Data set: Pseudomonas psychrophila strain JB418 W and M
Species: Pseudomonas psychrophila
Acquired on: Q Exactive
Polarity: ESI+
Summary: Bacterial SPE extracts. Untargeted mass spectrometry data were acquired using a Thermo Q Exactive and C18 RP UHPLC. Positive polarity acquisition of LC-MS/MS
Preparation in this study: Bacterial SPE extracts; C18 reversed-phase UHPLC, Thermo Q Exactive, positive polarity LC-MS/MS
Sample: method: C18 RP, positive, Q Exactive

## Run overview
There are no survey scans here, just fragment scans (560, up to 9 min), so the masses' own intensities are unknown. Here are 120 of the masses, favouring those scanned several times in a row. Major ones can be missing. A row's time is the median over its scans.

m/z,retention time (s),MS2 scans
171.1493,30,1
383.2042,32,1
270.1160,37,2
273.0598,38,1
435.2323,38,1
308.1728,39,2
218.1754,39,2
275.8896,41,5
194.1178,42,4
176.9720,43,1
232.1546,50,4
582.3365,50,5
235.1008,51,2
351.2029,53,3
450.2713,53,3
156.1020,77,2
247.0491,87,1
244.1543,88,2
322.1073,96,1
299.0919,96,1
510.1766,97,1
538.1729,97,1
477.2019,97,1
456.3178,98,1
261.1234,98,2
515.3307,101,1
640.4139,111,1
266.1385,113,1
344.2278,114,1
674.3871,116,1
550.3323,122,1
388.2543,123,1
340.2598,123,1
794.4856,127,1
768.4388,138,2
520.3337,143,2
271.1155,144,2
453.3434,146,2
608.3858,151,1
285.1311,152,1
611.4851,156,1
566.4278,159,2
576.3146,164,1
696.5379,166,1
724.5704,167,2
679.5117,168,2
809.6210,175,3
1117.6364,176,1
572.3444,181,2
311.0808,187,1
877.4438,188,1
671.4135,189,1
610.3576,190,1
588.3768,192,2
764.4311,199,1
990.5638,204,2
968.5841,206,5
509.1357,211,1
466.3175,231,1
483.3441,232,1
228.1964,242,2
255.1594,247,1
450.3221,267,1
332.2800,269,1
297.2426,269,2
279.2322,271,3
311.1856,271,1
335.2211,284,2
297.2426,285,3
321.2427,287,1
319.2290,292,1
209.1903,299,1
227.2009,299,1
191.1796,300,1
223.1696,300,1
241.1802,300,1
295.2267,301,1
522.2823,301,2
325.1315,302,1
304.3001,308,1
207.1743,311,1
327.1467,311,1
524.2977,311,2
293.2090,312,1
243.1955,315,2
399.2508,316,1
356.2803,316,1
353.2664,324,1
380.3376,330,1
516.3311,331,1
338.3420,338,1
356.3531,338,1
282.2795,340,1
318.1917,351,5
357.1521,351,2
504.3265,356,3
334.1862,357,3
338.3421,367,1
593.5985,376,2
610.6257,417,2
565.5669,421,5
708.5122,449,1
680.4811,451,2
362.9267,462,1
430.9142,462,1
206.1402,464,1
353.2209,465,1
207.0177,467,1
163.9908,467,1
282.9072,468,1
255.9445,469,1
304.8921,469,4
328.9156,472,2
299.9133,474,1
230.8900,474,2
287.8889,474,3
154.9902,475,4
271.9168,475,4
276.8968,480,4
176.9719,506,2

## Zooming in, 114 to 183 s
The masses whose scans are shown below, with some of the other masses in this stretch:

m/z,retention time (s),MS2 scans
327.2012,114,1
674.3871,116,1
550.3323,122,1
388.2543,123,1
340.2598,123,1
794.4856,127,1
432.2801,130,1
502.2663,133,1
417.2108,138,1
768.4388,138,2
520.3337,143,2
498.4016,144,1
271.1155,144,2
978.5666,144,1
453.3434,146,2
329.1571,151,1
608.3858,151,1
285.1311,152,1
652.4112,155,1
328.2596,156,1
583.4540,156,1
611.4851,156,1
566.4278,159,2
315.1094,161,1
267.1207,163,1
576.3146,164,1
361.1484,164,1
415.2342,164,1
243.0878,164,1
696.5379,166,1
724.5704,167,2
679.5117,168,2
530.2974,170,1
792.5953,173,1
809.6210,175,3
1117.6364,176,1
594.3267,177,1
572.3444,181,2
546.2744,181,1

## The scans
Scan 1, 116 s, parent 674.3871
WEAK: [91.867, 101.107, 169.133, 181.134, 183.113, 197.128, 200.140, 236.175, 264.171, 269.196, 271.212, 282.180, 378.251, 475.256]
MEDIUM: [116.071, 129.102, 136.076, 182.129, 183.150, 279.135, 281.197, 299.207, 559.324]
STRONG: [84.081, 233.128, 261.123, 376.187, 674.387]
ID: Low-mass fragments fit 116.071 C5H10NO2+, 101.107 C5H13N2+, 84.081 C5H10N+. Often a marker: 84.081 (lysine or pipecolate immonium); isomers are possible.

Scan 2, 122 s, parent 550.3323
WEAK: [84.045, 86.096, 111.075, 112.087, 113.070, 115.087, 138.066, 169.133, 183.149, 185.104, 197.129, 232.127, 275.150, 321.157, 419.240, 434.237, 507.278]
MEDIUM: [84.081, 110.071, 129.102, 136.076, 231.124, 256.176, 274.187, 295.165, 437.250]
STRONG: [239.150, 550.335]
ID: Low-mass fragments fit 136.076 C8H10NO+, 115.087 C5H11N2O+, 113.070 C5H9N2O+, 86.096 C5H12N+, 84.081 C5H10N+, 84.045 C4H6NO+. Often a marker: 136.076 (tyrosine immonium), 86.096 (leucine or isoleucine immonium), 84.081 (lysine or pipecolate immonium); isomers are possible.

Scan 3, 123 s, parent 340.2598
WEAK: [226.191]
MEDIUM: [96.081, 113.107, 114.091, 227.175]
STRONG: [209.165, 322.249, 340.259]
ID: Likely O=C1CCCCCNC(=O)CCCCCNC(=O)CCCCCN1 (C18H33N3O3, [M+H]+). Class: Lactams.
Peak formulas, by exact mass: m/z 96.081 C6H10N+ | m/z 113.107 C6H13N2+ | m/z 114.091 C6H12NO+ | m/z 209.165 C12H21N2O+ | m/z 226.191 C12H24N3O+ | m/z 227.175 C12H23N2O2+ | m/z 322.249 C18H32N3O2+ (H2O lost) | m/z 340.259 C18H34N3O3+ (precursor)
Structure candidates for C18H33N3O3 [M+H]+, most likely first: 0.75 O=C1CCCCCNC(=O)CCCCCNC(=O)CCCCCN1 | 0.25 none of these

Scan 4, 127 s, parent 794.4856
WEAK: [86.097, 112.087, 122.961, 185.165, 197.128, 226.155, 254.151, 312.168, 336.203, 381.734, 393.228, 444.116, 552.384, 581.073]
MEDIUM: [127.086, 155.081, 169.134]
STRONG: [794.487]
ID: Low-mass fragments fit 169.134 C9H17N2O+, 112.087 C5H10N3+, 86.097 C5H12N+. Often a marker: 86.097 (leucine or isoleucine immonium); isomers are possible.

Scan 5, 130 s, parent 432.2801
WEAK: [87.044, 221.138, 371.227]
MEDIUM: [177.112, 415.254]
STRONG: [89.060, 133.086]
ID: Likely Nonaethylene glycol, OCCOCCOCCOCCOCCOCCOCCOCCOCCO (C18H38O10, [M+NH4]+). Class: Organooxygen compounds.
Peak formulas, by exact mass: m/z 87.044 C4H7O2+ | m/z 89.060 C4H9O2+ (piece *CCOCCO) | m/z 133.086 C6H13O3+ (piece *CCOCCOCCO) | m/z 177.112 C8H17O4+ (piece *CCOCCOCCOCCO) | m/z 415.254 C18H39O10+ (NH3 lost)
Structure candidates for C18H38O10 [M+NH4]+, most likely first: 0.88 Nonaethylene glycol, OCCOCCOCCOCCOCCOCCOCCOCCOCCO | 0.12 none of these

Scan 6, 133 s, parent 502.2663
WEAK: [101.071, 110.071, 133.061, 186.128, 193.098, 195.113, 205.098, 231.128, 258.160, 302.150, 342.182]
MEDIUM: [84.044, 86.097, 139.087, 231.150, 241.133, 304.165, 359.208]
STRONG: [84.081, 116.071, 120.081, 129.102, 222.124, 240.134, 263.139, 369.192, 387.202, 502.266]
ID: C25H36N5O6+; most likely C25H35N5O6 as [M+H]+. No structure assigned.
Peak formulas, by exact mass: m/z 84.044 C4H6NO+ | m/z 84.081 C5H10N+ | m/z 86.097 C5H12N+ | m/z 116.071 C5H10NO2+ | m/z 120.081 C8H10N+ | m/z 129.102 C6H13N2O+ | m/z 133.061 C4H9N2O3+ | m/z 139.087 C7H11N2O+ | m/z 186.128 C13H16N+ | m/z 205.098 C11H13N2O2+ | m/z 222.124 C11H16N3O2+ | m/z 231.150 C14H19N2O+ | m/z 240.134 C11H18N3O3+ | m/z 241.133 C15H17N2O+ | m/z 258.160 C15H20N3O+ | m/z 263.139 C14H19N2O3+ | m/z 302.150 C16H20N3O3+ | m/z 304.165 C16H22N3O3+ | m/z 342.182 C19H24N3O3+ | m/z 359.208 C19H27N4O3+ | m/z 369.192 C20H25N4O3+ | m/z 387.202 C20H27N4O4+ | m/z 502.266 C25H36N5O6+ (precursor)
Structure candidates for C25H35N5O6 [M+H]+, most likely first: 0.20 NCCCCC(NC(=O)C1CCC(=O)N1)C(=O)NC(Cc1ccccc1)C(=O)N1CCCC1C(=O)O (in silico) | 0.80 none of these

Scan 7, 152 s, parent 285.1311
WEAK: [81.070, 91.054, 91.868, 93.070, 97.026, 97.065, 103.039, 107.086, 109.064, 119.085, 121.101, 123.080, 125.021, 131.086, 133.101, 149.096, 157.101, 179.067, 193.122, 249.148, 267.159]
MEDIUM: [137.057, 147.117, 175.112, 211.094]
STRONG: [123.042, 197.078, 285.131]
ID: C12H22NaO6+; most likely C12H22O6 as [M+Na]+. No structure assigned.
Peak formulas, by exact mass: m/z 91.054 C7H7+ | m/z 97.065 C6H9O+ | m/z 103.039 C4H7O3+ | m/z 107.086 C8H11+ | m/z 109.064 C7H9O+ | m/z 119.085 C9H11+ | m/z 121.101 C9H13+ | m/z 123.042 C5H8NaO2+ | m/z 123.080 C8H11O+ | m/z 125.021 C4H6NaO3+ | m/z 131.086 C10H11+ | m/z 133.101 C10H13+ | m/z 137.057 C6H10NaO2+ | m/z 147.117 C11H15+ | m/z 149.096 C10H13O+ | m/z 179.067 C8H12NaO3+ | m/z 193.122 C12H17O2+ | m/z 197.078 C8H14NaO4+ (C4H8O2 lost) | m/z 211.094 C9H16NaO4+ (C3H6O2 lost) | m/z 285.131 C12H22NaO6+ (precursor)

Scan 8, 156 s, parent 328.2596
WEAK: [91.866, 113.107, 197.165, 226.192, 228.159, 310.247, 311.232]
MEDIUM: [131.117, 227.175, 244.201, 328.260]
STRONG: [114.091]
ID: C17H34N3O3+; most likely C17H33N3O3 as [M+H]+. No structure assigned. Class: Fatty Acyls.
Peak formulas, by exact mass: m/z 114.091 C6H12NO+ | m/z 131.117 C6H15N2O+ | m/z 197.165 C11H21N2O+ | m/z 227.175 C12H23N2O2+ | m/z 228.159 C12H22NO3+ | m/z 244.201 C12H26N3O2+ (C5H8O lost) | m/z 328.260 C17H34N3O3+ (precursor)
Structure candidates for C17H33N3O3 [M+H]+, most likely first: 0.15 CCCCC(=O)NCCCCCC(=O)NCCCCCC(N)=O (in silico) | 0.85 none of these

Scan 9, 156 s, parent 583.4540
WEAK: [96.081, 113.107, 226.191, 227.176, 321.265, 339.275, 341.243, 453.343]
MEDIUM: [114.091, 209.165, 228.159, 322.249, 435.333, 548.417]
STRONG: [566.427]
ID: C30H59N6O5+; most likely C30H55N5O5 as [M+NH4]+. No structure assigned.
Peak formulas, by exact mass: m/z 96.081 C6H10N+ | m/z 114.091 C6H12NO+ | m/z 209.165 C12H21N2O+ | m/z 226.191 C12H24N3O+ | m/z 228.159 C12H22NO3+ | m/z 322.249 C18H32N3O2+ | m/z 339.275 C18H35N4O2+ | m/z 435.333 C24H43N4O3+ | m/z 548.417 C30H54N5O4+ (H2O + NH3 lost) | m/z 566.427 C30H56N5O5+ (NH3 lost)
Structure candidates for C30H55N5O5 [M+NH4]+, most likely first: 0.49 O=C1CCCCCNC(=O)CCCCCNC(=O)CCCCCNC(=O)CCCCCNC(=O)CCCCCN1 | 0.51 none of these

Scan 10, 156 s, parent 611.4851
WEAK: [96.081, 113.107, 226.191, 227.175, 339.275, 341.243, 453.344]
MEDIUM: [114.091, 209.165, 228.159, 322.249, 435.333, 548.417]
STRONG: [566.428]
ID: Mass differences fit C2H7N to 566.428. Low-mass fragments fit 96.081 C6H10N+.

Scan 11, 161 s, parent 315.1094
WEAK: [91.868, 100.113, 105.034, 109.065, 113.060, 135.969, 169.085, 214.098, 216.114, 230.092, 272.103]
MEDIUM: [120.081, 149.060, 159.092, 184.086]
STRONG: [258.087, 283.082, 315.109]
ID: C15H15N4O4+; most likely C15H14N4O4 as [M+H]+. No structure assigned. Class: Pteridines and derivatives.
Peak formulas, by exact mass: m/z 105.034 C7H5O+ | m/z 109.065 C7H9O+ | m/z 113.060 C6H9O2+ | m/z 120.081 C8H10N+ | m/z 149.060 C9H9O2+ | m/z 159.092 C10H11N2+ | m/z 184.086 C11H10N3+ | m/z 214.098 C12H12N3O+ | m/z 216.114 C12H14N3O+ (C3HNO3 lost) | m/z 230.092 C12H12N3O2+ (C3H3NO2 lost) | m/z 258.087 C13H12N3O3+ (C2H3NO lost) | m/z 272.103 C14H14N3O3+ (HNCO lost) | m/z 283.082 C14H11N4O3+ (CH4O lost) | m/z 315.109 C15H15N4O4+ (precursor)

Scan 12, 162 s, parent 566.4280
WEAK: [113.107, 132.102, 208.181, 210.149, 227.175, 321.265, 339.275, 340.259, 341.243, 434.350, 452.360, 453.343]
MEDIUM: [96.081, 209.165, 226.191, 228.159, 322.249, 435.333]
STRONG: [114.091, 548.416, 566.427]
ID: Appears at about the same time as scan 9, and together they fit one molecule, C30H55N5O5, as [M+NH4]+ there and [M+H]+ here. Tentatively O=C1CCCCCNC(=O)CCCCCNC(=O)CCCCCNC(=O)CCCCCNC(=O)CCCCCN1 (C30H55N5O5, [M+H]+).
Peak formulas, by exact mass: m/z 96.081 C6H10N+ | m/z 113.107 C6H13N2+ | m/z 114.091 C6H12NO+ | m/z 208.181 C12H22N3+ | m/z 209.165 C12H21N2O+ | m/z 226.191 C12H24N3O+ | m/z 227.175 C12H23N2O2+ | m/z 228.159 C12H22NO3+ | m/z 322.249 C18H32N3O2+ | m/z 339.275 C18H35N4O2+ | m/z 340.259 C18H34N3O3+ | m/z 341.243 C18H33N2O4+ | m/z 434.350 C24H44N5O2+ | m/z 435.333 C24H43N4O3+ | m/z 452.360 C24H46N5O3+ | m/z 453.343 C24H45N4O4+ | m/z 548.416 C30H54N5O4+ (H2O lost) | m/z 566.427 C30H56N5O5+ (precursor)
Structure candidates for C30H55N5O5 [M+H]+, most likely first: 0.58 O=C1CCCCCNC(=O)CCCCCNC(=O)CCCCCNC(=O)CCCCCNC(=O)CCCCCN1 | 0.42 none of these

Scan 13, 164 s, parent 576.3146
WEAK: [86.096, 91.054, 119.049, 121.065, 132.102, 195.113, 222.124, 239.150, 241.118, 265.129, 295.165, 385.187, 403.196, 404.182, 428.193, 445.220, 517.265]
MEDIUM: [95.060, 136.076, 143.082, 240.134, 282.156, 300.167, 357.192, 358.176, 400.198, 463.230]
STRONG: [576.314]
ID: C27H42N7O7+; most likely C27H41N7O7 as [M+H]+. No structure assigned.
Peak formulas, by exact mass: m/z 86.096 C5H12N+ | m/z 91.054 C7H7+ | m/z 95.060 C5H7N2+ | m/z 119.049 C8H7O+ | m/z 121.065 C8H9O+ | m/z 132.102 C6H14NO2+ | m/z 136.076 C8H10NO+ | m/z 143.082 C6H11N2O2+ | m/z 195.113 C10H15N2O2+ | m/z 222.124 C11H16N3O2+ | m/z 240.134 C11H18N3O3+ | m/z 300.167 C12H22N5O4+ | m/z 358.176 C19H24N3O4+ | m/z 385.187 C20H25N4O4+ | m/z 400.198 C20H26N5O4+ | m/z 404.182 C20H26N3O6+ | m/z 428.193 C21H26N5O5+ | m/z 463.230 C21H31N6O6+ | m/z 517.265 C26H37N4O7+ (CH5N3 lost) | m/z 576.314 C27H42N7O7+ (precursor)

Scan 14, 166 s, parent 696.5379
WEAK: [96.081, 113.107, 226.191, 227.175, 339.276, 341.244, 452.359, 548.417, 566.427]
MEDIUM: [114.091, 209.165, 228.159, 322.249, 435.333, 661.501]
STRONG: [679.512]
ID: Tentatively O=C1CCCCCNC(=O)CCCCCNC(=O)CCCCCNC(=O)CCCCCNC(=O)CCCCCNC(=O)CCCCCN1 (C36H66N6O6, [M+NH4]+).
Peak formulas, by exact mass: m/z 96.081 C6H10N+ | m/z 114.091 C6H12NO+ | m/z 209.165 C12H21N2O+ | m/z 226.191 C12H24N3O+ | m/z 228.159 C12H22NO3+ | m/z 322.249 C18H32N3O2+ | m/z 339.276 C18H35N4O2+ | m/z 435.333 C24H43N4O3+ | m/z 548.417 C30H54N5O4+ | m/z 661.501 C36H65N6O5+ (H2O + NH3 lost) | m/z 679.512 C36H67N6O6+ (NH3 lost)
Structure candidates for C36H66N6O6 [M+NH4]+, most likely first: 0.58 O=C1CCCCCNC(=O)CCCCCNC(=O)CCCCCNC(=O)CCCCCNC(=O)CCCCCNC(=O)CCCCCN1 | 0.42 none of these

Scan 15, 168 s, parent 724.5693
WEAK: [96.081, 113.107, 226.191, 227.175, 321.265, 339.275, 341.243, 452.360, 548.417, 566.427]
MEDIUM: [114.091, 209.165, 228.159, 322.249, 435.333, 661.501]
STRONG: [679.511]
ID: Mass differences fit C2H7N to 679.511. Low-mass fragments fit 96.081 C6H10N+. Ranked ion formulas (unconfirmed): C37H78N3O10+, score 0.18.

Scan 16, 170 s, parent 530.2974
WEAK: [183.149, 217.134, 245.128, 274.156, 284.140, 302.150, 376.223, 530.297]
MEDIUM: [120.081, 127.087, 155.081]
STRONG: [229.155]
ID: C27H40N5O6+; most likely C27H39N5O6 as [M+H]+. No structure assigned. Class: Polypeptides.
Peak formulas, by exact mass: m/z 120.081 C8H10N+ | m/z 127.087 C6H11N2O+ | m/z 155.081 C7H11N2O2+ | m/z 183.149 C10H19N2O+ | m/z 229.155 C11H21N2O3+ | m/z 284.140 C16H18N3O2+ | m/z 302.150 C16H20N3O3+ | m/z 376.223 C20H30N3O4+ | m/z 530.297 C27H40N5O6+ (precursor)
Structure candidates for C27H39N5O6 [M+H]+, most likely first: 0.49 CCC(C)C(NC(=O)C1CCCN1C(=O)C(Cc1ccccc1)NC(=O)C1CCCN1C(=O)CN)C(=O)O | 0.21 CC(C)CC(NC(=O)C1CCCN1C(=O)C(Cc1ccccc1)NC(=O)C1CCCN1C(=O)CN)C(=O)O | 0.30 none of these

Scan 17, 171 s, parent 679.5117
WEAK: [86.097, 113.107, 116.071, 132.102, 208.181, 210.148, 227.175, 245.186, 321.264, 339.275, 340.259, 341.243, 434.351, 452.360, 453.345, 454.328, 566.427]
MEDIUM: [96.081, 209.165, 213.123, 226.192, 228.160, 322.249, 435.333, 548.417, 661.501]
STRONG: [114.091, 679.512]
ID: Comes out with scan 14, and together they fit one molecule, C36H66N6O6, as [M+NH4]+ there and [M+H]+ here. The ion is then C36H67N6O6+.
Peak formulas, by exact mass: m/z 96.081 C6H10N+ | m/z 113.107 C6H13N2+ | m/z 114.091 C6H12NO+ | m/z 116.071 C5H10NO2+ | m/z 208.181 C12H22N3+ | m/z 209.165 C12H21N2O+ | m/z 213.123 C10H17N2O3+ | m/z 226.192 C12H24N3O+ | m/z 227.175 C12H23N2O2+ | m/z 228.160 C12H22NO3+ | m/z 322.249 C18H32N3O2+ | m/z 339.275 C18H35N4O2+ | m/z 340.259 C18H34N3O3+ | m/z 435.333 C24H43N4O3+ | m/z 452.360 C24H46N5O3+ | m/z 453.345 C24H45N4O4+ | m/z 454.328 C24H44N3O5+ | m/z 548.417 C30H54N5O4+ | m/z 566.427 C30H56N5O5+ | m/z 661.501 C36H65N6O5+ (H2O lost) | m/z 679.512 C36H67N6O6+ (precursor)

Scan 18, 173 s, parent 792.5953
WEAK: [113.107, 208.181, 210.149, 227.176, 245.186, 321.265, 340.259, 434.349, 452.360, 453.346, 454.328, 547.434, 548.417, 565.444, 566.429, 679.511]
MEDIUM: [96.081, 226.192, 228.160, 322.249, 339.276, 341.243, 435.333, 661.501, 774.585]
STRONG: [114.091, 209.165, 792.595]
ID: Mass differences fit H2O to 774.585. Low-mass fragments fit 114.091 C6H12NO+, 113.107 C6H13N2+, 96.081 C6H10N+.

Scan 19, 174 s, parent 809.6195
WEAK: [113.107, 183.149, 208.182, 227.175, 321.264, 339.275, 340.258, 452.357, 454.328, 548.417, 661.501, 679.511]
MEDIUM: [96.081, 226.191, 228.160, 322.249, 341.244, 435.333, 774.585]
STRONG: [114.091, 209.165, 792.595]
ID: Ion formula probably C42H81N8O7+.
Peak formulas, by exact mass: m/z 96.081 C6H10N+ | m/z 113.107 C6H13N2+ | m/z 114.091 C6H12NO+ | m/z 183.149 C10H19N2O+ | m/z 209.165 C12H21N2O+ | m/z 226.191 C12H24N3O+ | m/z 227.175 C12H23N2O2+ | m/z 228.160 C12H22NO3+ | m/z 322.249 C18H32N3O2+ | m/z 339.275 C18H35N4O2+ | m/z 548.417 C30H54N5O4+ | m/z 774.585 C42H76N7O6+ (H2O + NH3 lost) | m/z 792.595 C42H78N7O7+ (NH3 lost)
Structure candidates for C42H77N7O7 [M+NH4]+, most likely first: 0.23 O=C1CCCCCNC(=O)CCCCCNC(=O)CCCCCNC(=O)CCCCCNC(=O)CCCCCNC(=O)CCCCCNC(=O)CCCCCN1 | 0.77 none of these

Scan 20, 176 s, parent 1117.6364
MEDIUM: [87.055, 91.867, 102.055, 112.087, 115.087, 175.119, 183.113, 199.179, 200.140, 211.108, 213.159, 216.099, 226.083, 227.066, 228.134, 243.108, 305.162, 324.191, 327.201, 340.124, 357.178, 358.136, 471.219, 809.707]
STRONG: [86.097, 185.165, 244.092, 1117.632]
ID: Low-mass fragments fit 115.087 C5H11N2O+, 102.055 C4H8NO2+, 87.055 C3H7N2O+, 86.097 C5H12N+. Often a marker: 86.097 (leucine or isoleucine immonium); isomers are possible.

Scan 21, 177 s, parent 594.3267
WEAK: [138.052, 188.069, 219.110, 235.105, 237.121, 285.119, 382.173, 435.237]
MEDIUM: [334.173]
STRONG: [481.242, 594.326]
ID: Tentatively CC(C)CC(NC(=O)C(Cc1ccccc1)NC(=O)C1CCCN1C(=O)C1CCCN1C(=O)C(N)C(C)C)C(=O)O or a related isomer (C30H45N5O6, [M+Na]+). Class: Polypeptides.
Peak formulas, by exact mass: m/z 138.052 C5H9NNaO2+ | m/z 481.242 C24H34N4NaO5+ | m/z 594.326 C30H45N5NaO6+ (precursor)
Structure candidates for C30H45N5O6 [M+Na]+, most likely first: 0.37 CC(C)CC(NC(=O)C(Cc1ccccc1)NC(=O)C1CCCN1C(=O)C1CCCN1C(=O)C(N)C(C)C)C(=O)O | 0.07 CCC(C)C(NC(=O)C(Cc1ccccc1)NC(=O)C1CCCN1C(=O)C1CCCN1C(=O)C(N)C(C)C)C(=O)O (in silico) | 0.56 none of these

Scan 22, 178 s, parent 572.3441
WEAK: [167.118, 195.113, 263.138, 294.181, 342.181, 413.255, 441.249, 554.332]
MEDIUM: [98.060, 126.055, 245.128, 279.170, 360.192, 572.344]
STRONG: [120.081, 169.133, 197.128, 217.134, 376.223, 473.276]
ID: Comes out with scan 21, and together they fit one molecule, C30H45N5O6, as [M+Na]+ there and [M+H]+ here. Tentatively CC(C)CC(NC(=O)C(Cc1ccccc1)NC(=O)C1CCCN1C(=O)C1CCCN1C(=O)C(N)C(C)C)C(=O)O or a related isomer (C30H45N5O6, [M+H]+). Class: Polypeptides.
Peak formulas, by exact mass: m/z 98.060 C5H8NO+ | m/z 120.081 C8H10N+ | m/z 126.055 C6H8NO2+ | m/z 169.133 C9H17N2O+ | m/z 195.113 C10H15N2O2+ | m/z 197.128 C10H17N2O2+ | m/z 217.134 C13H17N2O+ | m/z 245.128 C14H17N2O2+ | m/z 263.138 C14H19N2O3+ | m/z 279.170 C15H23N2O3+ | m/z 294.181 C15H24N3O3+ | m/z 342.181 C19H24N3O3+ | m/z 360.192 C19H26N3O4+ | m/z 376.223 C20H30N3O4+ | m/z 441.249 C24H33N4O4+ | m/z 473.276 C25H37N4O5+ (C5H9NO lost) | m/z 572.344 C30H46N5O6+ (precursor)

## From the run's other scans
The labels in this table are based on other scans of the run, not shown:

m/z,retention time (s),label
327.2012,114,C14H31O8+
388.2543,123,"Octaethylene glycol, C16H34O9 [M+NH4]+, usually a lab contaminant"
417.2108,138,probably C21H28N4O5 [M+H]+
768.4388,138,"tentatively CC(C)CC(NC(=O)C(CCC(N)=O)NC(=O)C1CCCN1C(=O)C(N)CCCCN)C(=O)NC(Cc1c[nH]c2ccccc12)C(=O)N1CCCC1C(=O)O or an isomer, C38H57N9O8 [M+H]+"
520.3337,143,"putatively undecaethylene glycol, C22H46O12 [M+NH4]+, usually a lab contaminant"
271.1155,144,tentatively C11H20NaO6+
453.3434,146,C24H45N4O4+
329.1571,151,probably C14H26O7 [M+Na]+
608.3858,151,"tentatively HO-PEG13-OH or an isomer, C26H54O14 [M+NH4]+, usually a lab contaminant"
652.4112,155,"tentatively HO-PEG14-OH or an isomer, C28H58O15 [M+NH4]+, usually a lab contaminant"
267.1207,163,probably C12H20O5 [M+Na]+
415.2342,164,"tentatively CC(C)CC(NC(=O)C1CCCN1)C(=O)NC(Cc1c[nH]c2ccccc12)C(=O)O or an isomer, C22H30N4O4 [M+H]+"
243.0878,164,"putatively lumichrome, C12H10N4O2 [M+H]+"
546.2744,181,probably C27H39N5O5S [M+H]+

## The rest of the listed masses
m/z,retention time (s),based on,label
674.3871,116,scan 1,no label
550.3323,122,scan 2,no label
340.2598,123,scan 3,"likely O=C1CCCCCNC(=O)CCCCCNC(=O)CCCCCN1, C18H33N3O3 [M+H]+, usually a lab contaminant"
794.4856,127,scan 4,no label
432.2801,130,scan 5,"likely Nonaethylene glycol, C18H38O10 [M+NH4]+, usually a lab contaminant"
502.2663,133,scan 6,probably C25H35N5O6 [M+H]+
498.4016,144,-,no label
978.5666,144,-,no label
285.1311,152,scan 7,probably C12H22O6 [M+Na]+
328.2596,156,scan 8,probably C17H33N3O3 [M+H]+
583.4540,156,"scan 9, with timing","probably [M+NH4]+ of the molecule that gives 566.4278 (C30H55N5O5), usually a lab contaminant"
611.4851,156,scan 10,no label
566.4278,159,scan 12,"tentatively O=C1CCCCCNC(=O)CCCCCNC(=O)CCCCCNC(=O)CCCCCNC(=O)CCCCCN1, C30H55N5O5 [M+H]+, usually a lab contaminant"
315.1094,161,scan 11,probably C15H14N4O4 [M+H]+
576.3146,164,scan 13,probably C27H41N7O7 [M+H]+
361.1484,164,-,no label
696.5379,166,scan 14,"tentatively O=C1CCCCCNC(=O)CCCCCNC(=O)CCCCCNC(=O)CCCCCNC(=O)CCCCCNC(=O)CCCCCN1, C36H66N6O6 [M+NH4]+, usually a lab contaminant"
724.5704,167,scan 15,no label
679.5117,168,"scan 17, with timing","probably [M+H]+ of the molecule that gives 696.5379 (C36H66N6O6), usually a lab contaminant"
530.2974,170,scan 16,probably C27H39N5O6 [M+H]+
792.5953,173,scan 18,no label
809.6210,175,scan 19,tentatively C42H81N8O7+
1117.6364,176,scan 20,no label
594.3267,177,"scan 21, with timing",probably [M+Na]+ of the molecule that gives 572.3444 (C30H45N5O6)
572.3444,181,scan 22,"tentatively CC(C)CC(NC(=O)C(Cc1ccccc1)NC(=O)C1CCCN1C(=O)C1CCCN1C(=O)C(N)C(C)C)C(=O)O or an isomer, C30H45N5O6 [M+H]+"

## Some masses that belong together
- At 159 s, 2 masses probably come from one molecule, tentatively O=C1CCCCCNC(=O)CCCCCNC(=O)CCCCCNC(=O)CCCCCNC(=O)CCCCCN1 (C30H55N5O5), usually a lab contaminant: 566.4278 [M+H]+ and 583.4540 [M+NH4]+.
- At 166 s, 2 masses probably come from one molecule, tentatively O=C1CCCCCNC(=O)CCCCCNC(=O)CCCCCNC(=O)CCCCCNC(=O)CCCCCNC(=O)CCCCCN1 (C36H66N6O6), usually a lab contaminant: 696.5379 [M+NH4]+ and 679.5117 [M+H]+.
- At 181 s, 2 masses probably come from one molecule, tentatively CC(C)CC(NC(=O)C(Cc1ccccc1)NC(=O)C1CCCN1C(=O)C1CCCN1C(=O)C(N)C(C)C)C(=O)O or an isomer (C30H45N5O6): 572.3444 [M+H]+ and 594.3267 [M+Na]+.